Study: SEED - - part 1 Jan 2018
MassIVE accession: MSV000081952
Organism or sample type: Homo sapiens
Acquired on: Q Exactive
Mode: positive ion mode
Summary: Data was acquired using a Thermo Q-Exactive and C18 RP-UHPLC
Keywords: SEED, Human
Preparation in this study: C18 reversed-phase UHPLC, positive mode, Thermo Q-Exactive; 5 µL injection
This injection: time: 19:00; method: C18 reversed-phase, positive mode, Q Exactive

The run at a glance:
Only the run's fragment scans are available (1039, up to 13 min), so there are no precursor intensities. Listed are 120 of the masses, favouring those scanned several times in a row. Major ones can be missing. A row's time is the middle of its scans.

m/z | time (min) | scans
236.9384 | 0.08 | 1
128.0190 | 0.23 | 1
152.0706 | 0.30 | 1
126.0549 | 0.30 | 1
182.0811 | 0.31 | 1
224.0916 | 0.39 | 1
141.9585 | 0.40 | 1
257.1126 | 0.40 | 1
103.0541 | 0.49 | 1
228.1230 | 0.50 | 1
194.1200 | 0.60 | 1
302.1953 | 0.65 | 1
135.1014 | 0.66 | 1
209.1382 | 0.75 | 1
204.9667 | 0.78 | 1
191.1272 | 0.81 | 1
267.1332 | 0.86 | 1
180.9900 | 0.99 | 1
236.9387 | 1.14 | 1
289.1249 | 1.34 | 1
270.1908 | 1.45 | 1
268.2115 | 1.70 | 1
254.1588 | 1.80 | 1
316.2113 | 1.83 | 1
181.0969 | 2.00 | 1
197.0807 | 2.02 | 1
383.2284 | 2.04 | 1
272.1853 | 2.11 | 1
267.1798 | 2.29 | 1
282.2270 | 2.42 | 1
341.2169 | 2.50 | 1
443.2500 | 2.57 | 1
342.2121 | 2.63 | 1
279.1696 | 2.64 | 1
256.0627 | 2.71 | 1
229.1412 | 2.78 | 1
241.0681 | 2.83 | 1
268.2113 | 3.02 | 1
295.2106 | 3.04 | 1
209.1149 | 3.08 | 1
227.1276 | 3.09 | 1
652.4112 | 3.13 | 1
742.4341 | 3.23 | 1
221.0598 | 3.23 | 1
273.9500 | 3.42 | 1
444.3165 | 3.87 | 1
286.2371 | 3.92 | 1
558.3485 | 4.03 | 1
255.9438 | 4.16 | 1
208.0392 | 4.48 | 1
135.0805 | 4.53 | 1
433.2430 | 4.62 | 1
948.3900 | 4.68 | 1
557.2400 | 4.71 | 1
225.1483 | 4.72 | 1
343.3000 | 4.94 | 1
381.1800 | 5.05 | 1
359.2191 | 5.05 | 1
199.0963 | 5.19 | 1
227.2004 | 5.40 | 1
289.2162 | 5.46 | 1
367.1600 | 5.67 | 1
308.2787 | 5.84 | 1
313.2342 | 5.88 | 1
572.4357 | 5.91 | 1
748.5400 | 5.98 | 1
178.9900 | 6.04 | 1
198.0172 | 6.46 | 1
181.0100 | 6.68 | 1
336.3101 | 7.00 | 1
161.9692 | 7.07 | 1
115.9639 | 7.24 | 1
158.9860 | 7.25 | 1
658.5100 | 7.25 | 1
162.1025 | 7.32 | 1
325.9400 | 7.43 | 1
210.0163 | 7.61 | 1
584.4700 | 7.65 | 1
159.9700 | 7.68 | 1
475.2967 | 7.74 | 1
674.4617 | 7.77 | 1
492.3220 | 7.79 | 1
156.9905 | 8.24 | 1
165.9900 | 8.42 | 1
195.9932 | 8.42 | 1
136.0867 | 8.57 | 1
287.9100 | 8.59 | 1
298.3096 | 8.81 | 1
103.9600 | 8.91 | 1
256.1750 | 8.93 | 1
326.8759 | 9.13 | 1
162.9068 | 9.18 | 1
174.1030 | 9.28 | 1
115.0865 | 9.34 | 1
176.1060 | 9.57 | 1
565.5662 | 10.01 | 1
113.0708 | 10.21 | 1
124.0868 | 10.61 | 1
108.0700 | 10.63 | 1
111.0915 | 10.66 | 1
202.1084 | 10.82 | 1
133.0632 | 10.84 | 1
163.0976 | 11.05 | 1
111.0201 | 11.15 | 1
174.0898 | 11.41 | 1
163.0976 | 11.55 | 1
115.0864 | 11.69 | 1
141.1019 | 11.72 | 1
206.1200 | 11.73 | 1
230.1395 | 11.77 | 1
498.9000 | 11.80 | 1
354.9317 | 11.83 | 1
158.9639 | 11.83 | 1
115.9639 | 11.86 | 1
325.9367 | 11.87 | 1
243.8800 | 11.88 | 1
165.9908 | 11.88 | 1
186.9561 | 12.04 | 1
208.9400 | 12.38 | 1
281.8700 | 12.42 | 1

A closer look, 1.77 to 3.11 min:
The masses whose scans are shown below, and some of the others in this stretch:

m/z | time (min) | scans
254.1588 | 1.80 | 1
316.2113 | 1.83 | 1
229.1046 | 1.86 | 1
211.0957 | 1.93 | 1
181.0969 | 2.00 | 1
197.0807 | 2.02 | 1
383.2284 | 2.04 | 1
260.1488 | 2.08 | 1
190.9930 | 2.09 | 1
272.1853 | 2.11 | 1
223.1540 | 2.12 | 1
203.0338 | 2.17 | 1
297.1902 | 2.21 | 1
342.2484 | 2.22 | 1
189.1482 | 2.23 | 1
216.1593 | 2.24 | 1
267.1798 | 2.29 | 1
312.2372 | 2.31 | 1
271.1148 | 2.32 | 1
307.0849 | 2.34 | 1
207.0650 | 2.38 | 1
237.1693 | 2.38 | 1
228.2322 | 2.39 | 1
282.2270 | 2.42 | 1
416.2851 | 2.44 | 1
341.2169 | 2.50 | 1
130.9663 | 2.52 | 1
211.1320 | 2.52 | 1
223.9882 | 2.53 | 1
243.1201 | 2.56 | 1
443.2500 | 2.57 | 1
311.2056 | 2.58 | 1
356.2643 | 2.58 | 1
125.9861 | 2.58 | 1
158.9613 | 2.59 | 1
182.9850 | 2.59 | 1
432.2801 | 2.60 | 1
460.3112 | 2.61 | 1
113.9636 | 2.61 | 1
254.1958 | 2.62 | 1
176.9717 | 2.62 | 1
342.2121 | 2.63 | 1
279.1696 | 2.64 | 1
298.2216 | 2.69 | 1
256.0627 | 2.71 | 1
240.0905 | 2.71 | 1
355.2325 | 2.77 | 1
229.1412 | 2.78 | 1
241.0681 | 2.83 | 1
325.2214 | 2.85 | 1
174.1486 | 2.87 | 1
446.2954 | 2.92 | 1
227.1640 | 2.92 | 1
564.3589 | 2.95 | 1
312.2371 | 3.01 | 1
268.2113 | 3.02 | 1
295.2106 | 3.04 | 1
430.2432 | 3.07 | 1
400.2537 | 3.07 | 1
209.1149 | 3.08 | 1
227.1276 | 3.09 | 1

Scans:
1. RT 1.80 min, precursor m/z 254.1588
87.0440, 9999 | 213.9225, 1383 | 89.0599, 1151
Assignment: Likely formula C10H20O6 ([M+NH4]+, ion C10H24NO6+).
Peak assignments:
- 87.0440 = C4H7O2+
- 89.0599 = C4H9O2+

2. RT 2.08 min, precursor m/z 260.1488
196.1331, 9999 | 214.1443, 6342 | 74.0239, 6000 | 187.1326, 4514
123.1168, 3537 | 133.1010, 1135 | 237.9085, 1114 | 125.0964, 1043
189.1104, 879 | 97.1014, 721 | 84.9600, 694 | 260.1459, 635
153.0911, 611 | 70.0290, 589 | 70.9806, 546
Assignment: Likely formula C12H21NO5 ([M+H]+, ion C12H22NO5+).
Peak assignments:
- 70.0290 = C3H4NO+
- 74.0239 = C2H4NO2+
- 97.1014 = C7H13+
- 123.1168 = C9H15+
- 125.0964 = C8H13O+
- 133.1010 = C10H13+
- 153.0911 = C9H13O2+
- 187.1326 = C10H19O3+ (C2H3NO2 lost)
- 196.1331 = C11H18NO2+ (CH2O2 + H2O lost)
- 214.1443 = C11H20NO3+ (CH2O2 lost)

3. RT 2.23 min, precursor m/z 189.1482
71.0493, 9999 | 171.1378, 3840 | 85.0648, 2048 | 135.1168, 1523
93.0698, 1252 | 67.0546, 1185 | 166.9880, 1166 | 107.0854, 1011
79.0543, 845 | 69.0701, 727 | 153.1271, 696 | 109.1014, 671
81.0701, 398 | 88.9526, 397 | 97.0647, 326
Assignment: Likely formula C10H20O3 ([M+H]+, ion C10H21O3+).
Chance of each structure for C10H20O3 [M+H]+:
- 0.06 10-Hydroxydecanoic acid, O=C(O)CCCCCCCCCO
- 0.04 2,6-Dimethyl-7-octene-2,3,6-triol, C=CC(C)(O)CCC(O)C(C)(C)O
- 0.90 other
Peak assignments:
- 67.0546 = C5H7+
- 69.0701 = C5H9+
- 71.0493 = C4H7O+
- 79.0543 = C6H7+
- 85.0648 = C5H9O+
- 93.0698 = C7H9+
- 107.0854 = C8H11+
- 109.1014 = C8H13+
- 135.1168 = C10H15+ (3 H2O lost)
- 153.1271 = C10H17O+ (2 H2O lost)
- 171.1378 = C10H19O2+ (H2O lost)

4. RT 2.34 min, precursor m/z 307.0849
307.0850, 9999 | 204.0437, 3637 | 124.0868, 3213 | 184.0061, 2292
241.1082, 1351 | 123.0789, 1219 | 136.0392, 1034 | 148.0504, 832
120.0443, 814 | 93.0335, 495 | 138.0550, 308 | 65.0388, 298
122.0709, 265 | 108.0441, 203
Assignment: [M+H]+ of C13H14N4O3S, probably Cc1cc(C)nc(NS(=O)(=O)c2ccc(NC=O)cc2)n1. Class: Benzene and substituted derivatives.
Chance of each structure for C13H14N4O3S [M+H]+:
- 0.73 Cc1cc(C)nc(NS(=O)(=O)c2ccc(NC=O)cc2)n1
- 0.27 other
Peak assignments:
- 65.0388 = C5H5+
- 93.0335 = C6H5O+
- 108.0441 = C6H6NO+
- 120.0443 = C7H6NO+ (*c1ccc(NC=O)cc1)
- 122.0709 = C6H8N3+ (*Nc1nc(C)cc(C)n1)
- 123.0789 = C6H9N3+•
- 124.0868 = C6H10N3+ (*Nc1nc(C)cc(C)n1)
- 136.0392 = C7H6NO2+
- 138.0550 = C7H8NO2+
- 148.0504 = C7H6N3O+
- 184.0061 = C7H6NO3S+ (*S(=O)(=O)c1ccc(NC=O)cc1)
- 204.0437 = C6H10N3O3S+
- 241.1082 = C13H13N4O+ (H2O2S lost)
- 307.0850 = precursor

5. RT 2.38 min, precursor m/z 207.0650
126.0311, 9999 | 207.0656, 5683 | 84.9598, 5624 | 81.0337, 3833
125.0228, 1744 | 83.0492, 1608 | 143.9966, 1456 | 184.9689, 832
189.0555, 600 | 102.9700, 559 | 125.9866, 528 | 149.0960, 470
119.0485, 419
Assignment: Likely formula C11H10O4 ([M+H]+, ion C11H11O4+).
Chance of each structure for C11H10O4 [M+H]+:
- 0.15 O=c1cc(CCc2ccco2)occ1O (in silico)
- 0.85 other
Peak assignments:
- 81.0337 = C5H5O+
- 83.0492 = C5H7O+
- 119.0485 = C8H7O+ (C3H4O3 lost)
- 125.0228 = C6H5O3+ (C5H6O lost)
- 126.0311 = C6H6O3+•
- 189.0555 = C11H9O3+ (H2O lost)
- 207.0656 = precursor

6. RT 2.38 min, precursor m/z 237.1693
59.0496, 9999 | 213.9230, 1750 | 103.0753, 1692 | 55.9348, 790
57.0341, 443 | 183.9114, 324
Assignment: Likely formula C11H24O5 ([M+H]+, ion C11H25O5+). Class: Organooxygen compounds. A better scan would help confirm this.
Chance of each structure for C11H24O5 [M+H]+:
- 0.10 1-[1-[2-(2-methoxyethoxy)ethoxy]propan-2-yloxy]propan-2-ol, COCCOCCOCC(C)OCC(C)O
- 0.05 COCCOCCOCC(C)OCCOC (in silico)
- 0.03 COCCOCCCOCCOCCOC (in silico)
- 0.03 2-[2-[2-(2-methoxyethoxy)ethoxy]propoxy]propan-1-ol, COCCOCCOC(C)COC(C)CO
- 0.79 other
Peak assignments:
- 57.0341 = C3H5O+
- 59.0496 = C3H7O+
- 103.0753 = C5H11O2+

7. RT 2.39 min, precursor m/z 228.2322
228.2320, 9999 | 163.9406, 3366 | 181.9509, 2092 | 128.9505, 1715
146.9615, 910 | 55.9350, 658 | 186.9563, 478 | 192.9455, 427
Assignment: Likely inorganic or metal-containing ion.

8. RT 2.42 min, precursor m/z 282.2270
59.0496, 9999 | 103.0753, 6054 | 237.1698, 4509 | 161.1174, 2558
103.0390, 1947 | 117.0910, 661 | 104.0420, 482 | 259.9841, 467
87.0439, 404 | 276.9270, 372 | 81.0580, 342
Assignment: Best ion formula, uncertain: C13H32NO5+. Class: Organooxygen compounds.
Peak assignments:
- 59.0496 = C3H7O+
- 87.0439 = C4H7O2+
- 103.0390 = C4H7O3+
- 103.0753 = C5H11O2+
- 117.0910 = C6H13O2+
- 237.1698 = C11H25O5+ (C2H7N lost)

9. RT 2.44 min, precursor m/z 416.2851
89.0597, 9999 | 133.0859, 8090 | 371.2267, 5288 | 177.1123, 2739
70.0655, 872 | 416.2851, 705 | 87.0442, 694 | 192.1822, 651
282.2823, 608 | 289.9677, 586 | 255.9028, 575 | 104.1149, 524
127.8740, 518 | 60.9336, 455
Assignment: Likely formula C18H38O9 ([M+NH4]+, ion C18H42NO9+). Class: Organooxygen compounds.
Chance of each structure for C18H38O9 [M+NH4]+:
- 0.41 3,6,9,12,15,18,21,24-octaoxahexacosan-1-ol, CCOCCOCCOCCOCCOCCOCCOCCOCCO
- 0.59 other
Peak assignments:
- 87.0442 = C4H7O2+
- 89.0597 = C4H9O2+
- 133.0859 = C6H13O3+
- 177.1123 = C8H17O4+
- 371.2267 = C16H35O9+ (C2H7N lost)
- 416.2851 = precursor

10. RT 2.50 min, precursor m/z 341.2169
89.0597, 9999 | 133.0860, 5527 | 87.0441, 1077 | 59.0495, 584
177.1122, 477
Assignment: Likely formula C15H32O8 ([M+H]+, ion C15H33O8+). Class: Organooxygen compounds.
Chance of each structure for C15H32O8 [M+H]+:
- 0.26 CC(O)COCCOCCOCCOCCOCCOCCO
- 0.21 COCCOCCOCCOCCOCCOCCOCCO
- 0.10 OCCCOCCOCCOCCOCCOCCOCCO
- 0.08 CC(CO)OCCOCCOCCOCCOCCOCCO (in silico)
- 0.35 other
Peak assignments:
- 59.0495 = C3H7O+
- 87.0441 = C4H7O2+
- 89.0597 = C4H9O2+
- 133.0860 = C6H13O3+
- 177.1122 = C8H17O4+

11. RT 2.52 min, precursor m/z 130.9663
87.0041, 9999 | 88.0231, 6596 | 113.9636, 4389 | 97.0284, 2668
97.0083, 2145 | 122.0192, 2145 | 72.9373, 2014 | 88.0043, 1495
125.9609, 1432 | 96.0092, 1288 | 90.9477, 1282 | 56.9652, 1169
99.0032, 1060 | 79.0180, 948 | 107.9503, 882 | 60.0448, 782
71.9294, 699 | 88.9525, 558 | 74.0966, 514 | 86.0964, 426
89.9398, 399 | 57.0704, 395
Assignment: Reads as iron adduct ion (FeC2H5NO2+).

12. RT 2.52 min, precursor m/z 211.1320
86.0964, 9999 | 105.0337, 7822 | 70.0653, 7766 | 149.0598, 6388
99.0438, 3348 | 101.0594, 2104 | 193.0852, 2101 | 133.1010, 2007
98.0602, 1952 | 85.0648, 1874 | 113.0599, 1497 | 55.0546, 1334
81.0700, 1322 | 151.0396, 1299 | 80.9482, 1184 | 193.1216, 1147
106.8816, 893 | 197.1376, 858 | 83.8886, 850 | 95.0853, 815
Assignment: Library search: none. No formula scored well. Losses from the precursor: H2O to 193.1216. Low-mass fragments fit 133.1010 C10H13+, 113.0599 C6H9O2+, 95.0853 C7H11+, 86.0964 C5H12N+, 85.0648 C5H9O+, 81.0700 C6H9+, 55.0546 C4H7+. Often a marker: 86.0964 (leucine or isoleucine immonium); isomers are possible.

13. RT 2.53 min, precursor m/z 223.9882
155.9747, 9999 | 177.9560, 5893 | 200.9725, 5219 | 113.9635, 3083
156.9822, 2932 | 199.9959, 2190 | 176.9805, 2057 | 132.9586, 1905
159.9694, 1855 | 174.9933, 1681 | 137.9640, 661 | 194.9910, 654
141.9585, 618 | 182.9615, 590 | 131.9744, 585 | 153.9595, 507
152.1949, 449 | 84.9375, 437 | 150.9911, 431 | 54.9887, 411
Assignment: Likely inorganic or metal-containing ion.

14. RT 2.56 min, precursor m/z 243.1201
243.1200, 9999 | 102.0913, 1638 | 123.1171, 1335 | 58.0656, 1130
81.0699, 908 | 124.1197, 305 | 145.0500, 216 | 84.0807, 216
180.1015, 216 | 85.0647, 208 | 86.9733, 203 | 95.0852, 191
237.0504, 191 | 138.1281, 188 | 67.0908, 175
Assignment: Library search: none. No formula scored well. Low-mass fragments fit 138.1281 C9H16N+, 102.0913 C5H12NO+, 85.0647 C5H9O+, 84.0807 C5H10N+, 81.0699 C6H9+, 58.0656 C3H8N+.

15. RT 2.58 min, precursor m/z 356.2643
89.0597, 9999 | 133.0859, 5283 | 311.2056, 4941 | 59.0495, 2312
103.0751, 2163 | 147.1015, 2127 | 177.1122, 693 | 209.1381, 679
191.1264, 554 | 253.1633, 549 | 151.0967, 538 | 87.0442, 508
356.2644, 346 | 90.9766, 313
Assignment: Best ion formula, uncertain: C16H38NO7+. Class: Organooxygen compounds.
Peak assignments:
- 59.0495 = C3H7O+
- 87.0442 = C4H7O2+
- 89.0597 = C4H9O2+
- 103.0751 = C5H11O2+
- 133.0859 = C6H13O3+
- 147.1015 = C7H15O3+
- 151.0967 = C6H15O4+
- 177.1122 = C8H17O4+
- 209.1381 = C9H21O5+
- 253.1633 = C11H25O6+
- 311.2056 = C14H31O7+ (C2H7N lost)
- 356.2644 = precursor

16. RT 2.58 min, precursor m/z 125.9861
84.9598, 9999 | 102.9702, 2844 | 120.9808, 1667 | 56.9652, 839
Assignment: Reads as calcium adduct ion (CaC3H4NO2+).

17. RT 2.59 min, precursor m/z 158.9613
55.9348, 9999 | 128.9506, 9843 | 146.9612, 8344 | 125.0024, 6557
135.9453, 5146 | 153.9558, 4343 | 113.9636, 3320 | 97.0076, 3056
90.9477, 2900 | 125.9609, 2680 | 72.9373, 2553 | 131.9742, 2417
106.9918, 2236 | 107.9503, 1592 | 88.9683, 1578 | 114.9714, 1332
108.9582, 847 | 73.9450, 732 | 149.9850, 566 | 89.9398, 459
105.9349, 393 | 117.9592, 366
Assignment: Likely salt cluster ion.

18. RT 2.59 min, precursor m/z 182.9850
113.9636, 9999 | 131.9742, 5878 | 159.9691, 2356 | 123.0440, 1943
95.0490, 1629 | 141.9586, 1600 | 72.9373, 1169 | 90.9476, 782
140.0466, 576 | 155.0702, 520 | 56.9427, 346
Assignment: Reads as iron adduct ion (FeC5H7N2O2+).

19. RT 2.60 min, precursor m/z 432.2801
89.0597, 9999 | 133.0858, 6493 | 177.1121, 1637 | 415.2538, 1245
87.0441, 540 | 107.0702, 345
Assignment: [M+NH4]+ of C18H38O10, probably Nonaethylene glycol, OCCOCCOCCOCCOCCOCCOCCOCCOCCO. Class: Organooxygen compounds.
Chance of each structure for C18H38O10 [M+NH4]+:
- 0.88 Nonaethylene glycol, OCCOCCOCCOCCOCCOCCOCCOCCOCCO
- 0.12 other
Peak assignments:
- 87.0441 = C4H7O2+
- 89.0597 = C4H9O2+ (*CCOCCO)
- 133.0858 = C6H13O3+ (*CCOCCOCCO)
- 177.1121 = C8H17O4+ (*CCOCCOCCOCCO)
- 415.2538 = C18H39O10+ (NH3 lost)

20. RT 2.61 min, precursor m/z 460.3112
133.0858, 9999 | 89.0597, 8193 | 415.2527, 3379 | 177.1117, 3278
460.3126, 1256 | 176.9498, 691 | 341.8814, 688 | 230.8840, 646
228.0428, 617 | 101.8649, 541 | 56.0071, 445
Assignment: [M+NH4]+ of C20H42O10; best candidate, uncertain: PEG-10EO, CCOCCOCCOCCOCCOCCOCCOCCOCCOCCO. Class: Organooxygen compounds.
Chance of each structure for C20H42O10 [M+NH4]+:
- 0.52 PEG-10EO, CCOCCOCCOCCOCCOCCOCCOCCOCCOCCO
- 0.48 other
Peak assignments:
- 89.0597 = C4H9O2+
- 133.0858 = C6H13O3+
- 177.1117 = C8H17O4+
- 415.2527 = C18H39O10+ (C2H7N lost)
- 460.3126 = precursor

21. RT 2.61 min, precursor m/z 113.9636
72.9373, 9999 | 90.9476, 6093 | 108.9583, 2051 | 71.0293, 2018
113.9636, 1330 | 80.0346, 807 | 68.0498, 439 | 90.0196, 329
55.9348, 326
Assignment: Reads as iron adduct ion (FeC2H4NO+).

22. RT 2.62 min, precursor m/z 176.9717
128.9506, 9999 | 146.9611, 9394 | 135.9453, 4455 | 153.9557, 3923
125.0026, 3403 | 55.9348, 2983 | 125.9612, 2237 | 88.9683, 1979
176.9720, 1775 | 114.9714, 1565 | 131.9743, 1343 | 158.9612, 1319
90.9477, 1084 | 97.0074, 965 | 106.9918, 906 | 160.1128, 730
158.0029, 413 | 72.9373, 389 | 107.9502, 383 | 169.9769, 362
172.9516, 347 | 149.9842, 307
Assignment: Likely inorganic or metal-containing ion.

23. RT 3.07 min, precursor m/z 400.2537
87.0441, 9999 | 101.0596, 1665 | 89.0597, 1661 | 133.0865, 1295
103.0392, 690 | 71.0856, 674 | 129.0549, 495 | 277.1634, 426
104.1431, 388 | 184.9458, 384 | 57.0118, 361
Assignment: Likely formula C17H34O9 ([M+NH4]+, ion C17H38NO9+).
Chance of each structure for C17H34O9 [M+NH4]+:
- 0.16 COCCOCCOCCOCCOCCOCCOCCC(=O)OC
- 0.12 CCOC(=O)CCOCCOCCOCCOCCOCCOCCO
- 0.72 other
Peak assignments:
- 71.0856 = C5H11+
- 87.0441 = C4H7O2+
- 89.0597 = C4H9O2+
- 101.0596 = C5H9O2+
- 103.0392 = C4H7O3+
- 129.0549 = C6H9O3+
- 133.0865 = C6H13O3+

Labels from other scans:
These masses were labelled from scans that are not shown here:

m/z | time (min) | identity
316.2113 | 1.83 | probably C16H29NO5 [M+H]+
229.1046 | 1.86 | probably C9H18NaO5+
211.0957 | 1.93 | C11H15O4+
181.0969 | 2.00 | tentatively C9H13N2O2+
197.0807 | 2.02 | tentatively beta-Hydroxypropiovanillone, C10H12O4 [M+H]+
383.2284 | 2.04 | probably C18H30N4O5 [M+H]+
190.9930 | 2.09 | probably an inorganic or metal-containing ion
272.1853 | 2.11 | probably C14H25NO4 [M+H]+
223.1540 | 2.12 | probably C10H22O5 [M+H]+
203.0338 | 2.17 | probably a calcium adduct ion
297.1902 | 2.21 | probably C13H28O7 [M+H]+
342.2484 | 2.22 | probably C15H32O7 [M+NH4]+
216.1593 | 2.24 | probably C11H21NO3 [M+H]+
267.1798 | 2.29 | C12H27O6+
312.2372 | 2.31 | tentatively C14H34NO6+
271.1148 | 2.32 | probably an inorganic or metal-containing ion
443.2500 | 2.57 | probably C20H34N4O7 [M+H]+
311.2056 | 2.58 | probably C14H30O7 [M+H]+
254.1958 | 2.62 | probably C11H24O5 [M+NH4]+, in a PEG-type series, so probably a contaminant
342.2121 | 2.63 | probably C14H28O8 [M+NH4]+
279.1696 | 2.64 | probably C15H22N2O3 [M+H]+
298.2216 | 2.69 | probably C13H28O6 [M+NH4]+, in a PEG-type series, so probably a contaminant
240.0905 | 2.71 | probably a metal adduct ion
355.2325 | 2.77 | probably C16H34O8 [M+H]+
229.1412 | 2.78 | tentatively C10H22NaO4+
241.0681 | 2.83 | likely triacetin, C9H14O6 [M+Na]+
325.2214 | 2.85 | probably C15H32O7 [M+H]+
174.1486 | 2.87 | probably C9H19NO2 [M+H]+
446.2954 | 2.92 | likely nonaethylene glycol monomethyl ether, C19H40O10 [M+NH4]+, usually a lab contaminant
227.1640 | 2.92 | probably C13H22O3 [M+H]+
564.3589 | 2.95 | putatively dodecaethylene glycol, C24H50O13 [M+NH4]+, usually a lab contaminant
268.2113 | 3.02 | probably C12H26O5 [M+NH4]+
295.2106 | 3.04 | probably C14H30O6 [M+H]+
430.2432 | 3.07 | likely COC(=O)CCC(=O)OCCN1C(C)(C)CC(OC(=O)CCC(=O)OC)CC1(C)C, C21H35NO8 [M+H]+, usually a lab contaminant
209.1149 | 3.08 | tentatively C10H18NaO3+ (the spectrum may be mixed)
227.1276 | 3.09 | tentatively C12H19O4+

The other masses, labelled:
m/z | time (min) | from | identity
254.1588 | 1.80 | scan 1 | probably C10H20O6 [M+NH4]+
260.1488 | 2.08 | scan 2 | probably C12H21NO5 [M+H]+
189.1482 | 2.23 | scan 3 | probably C10H20O3 [M+H]+
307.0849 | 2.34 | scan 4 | likely Cc1cc(C)nc(NS(=O)(=O)c2ccc(NC=O)cc2)n1, C13H14N4O3S [M+H]+
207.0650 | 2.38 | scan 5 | probably C11H10O4 [M+H]+
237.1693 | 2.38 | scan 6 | probably C11H24O5 [M+H]+
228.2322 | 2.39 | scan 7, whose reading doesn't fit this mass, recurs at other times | no label (perhaps background, or a peak's tail)
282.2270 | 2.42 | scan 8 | tentatively C13H32NO5+
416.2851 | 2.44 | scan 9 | probably C18H38O9 [M+NH4]+
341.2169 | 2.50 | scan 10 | probably C15H32O8 [M+H]+
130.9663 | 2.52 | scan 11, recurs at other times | probably an iron adduct ion (perhaps background, or a peak's tail)
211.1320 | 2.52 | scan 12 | no label
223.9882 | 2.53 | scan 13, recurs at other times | probably an inorganic or metal-containing ion (perhaps background, or a peak's tail)
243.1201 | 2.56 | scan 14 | no label
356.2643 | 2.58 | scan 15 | tentatively C16H38NO7+
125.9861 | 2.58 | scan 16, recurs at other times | probably a calcium adduct ion (perhaps background, or a peak's tail)
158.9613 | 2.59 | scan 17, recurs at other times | probably a salt cluster ion (perhaps background, or a peak's tail)
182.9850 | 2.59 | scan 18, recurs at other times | probably an iron adduct ion (perhaps background, or a peak's tail)
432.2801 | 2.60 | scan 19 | likely Nonaethylene glycol, C18H38O10 [M+NH4]+, usually a lab contaminant
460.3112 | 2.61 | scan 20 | tentatively PEG-10EO, C20H42O10 [M+NH4]+, usually a lab contaminant
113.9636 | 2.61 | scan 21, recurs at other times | probably an iron adduct ion (perhaps background, or a peak's tail)
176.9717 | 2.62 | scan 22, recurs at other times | probably an inorganic or metal-containing ion (perhaps background, or a peak's tail)
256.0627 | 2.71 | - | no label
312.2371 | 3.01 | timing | probably [M+NH4]+ of the molecule that gives 295.2106 (C14H30O6)
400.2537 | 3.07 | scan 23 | probably C17H34O9 [M+NH4]+

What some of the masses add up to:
- At 3.04 min, 2 masses probably come from one molecule, C14H30O6: 295.2106 [M+H]+ and 312.2371 [M+NH4]+.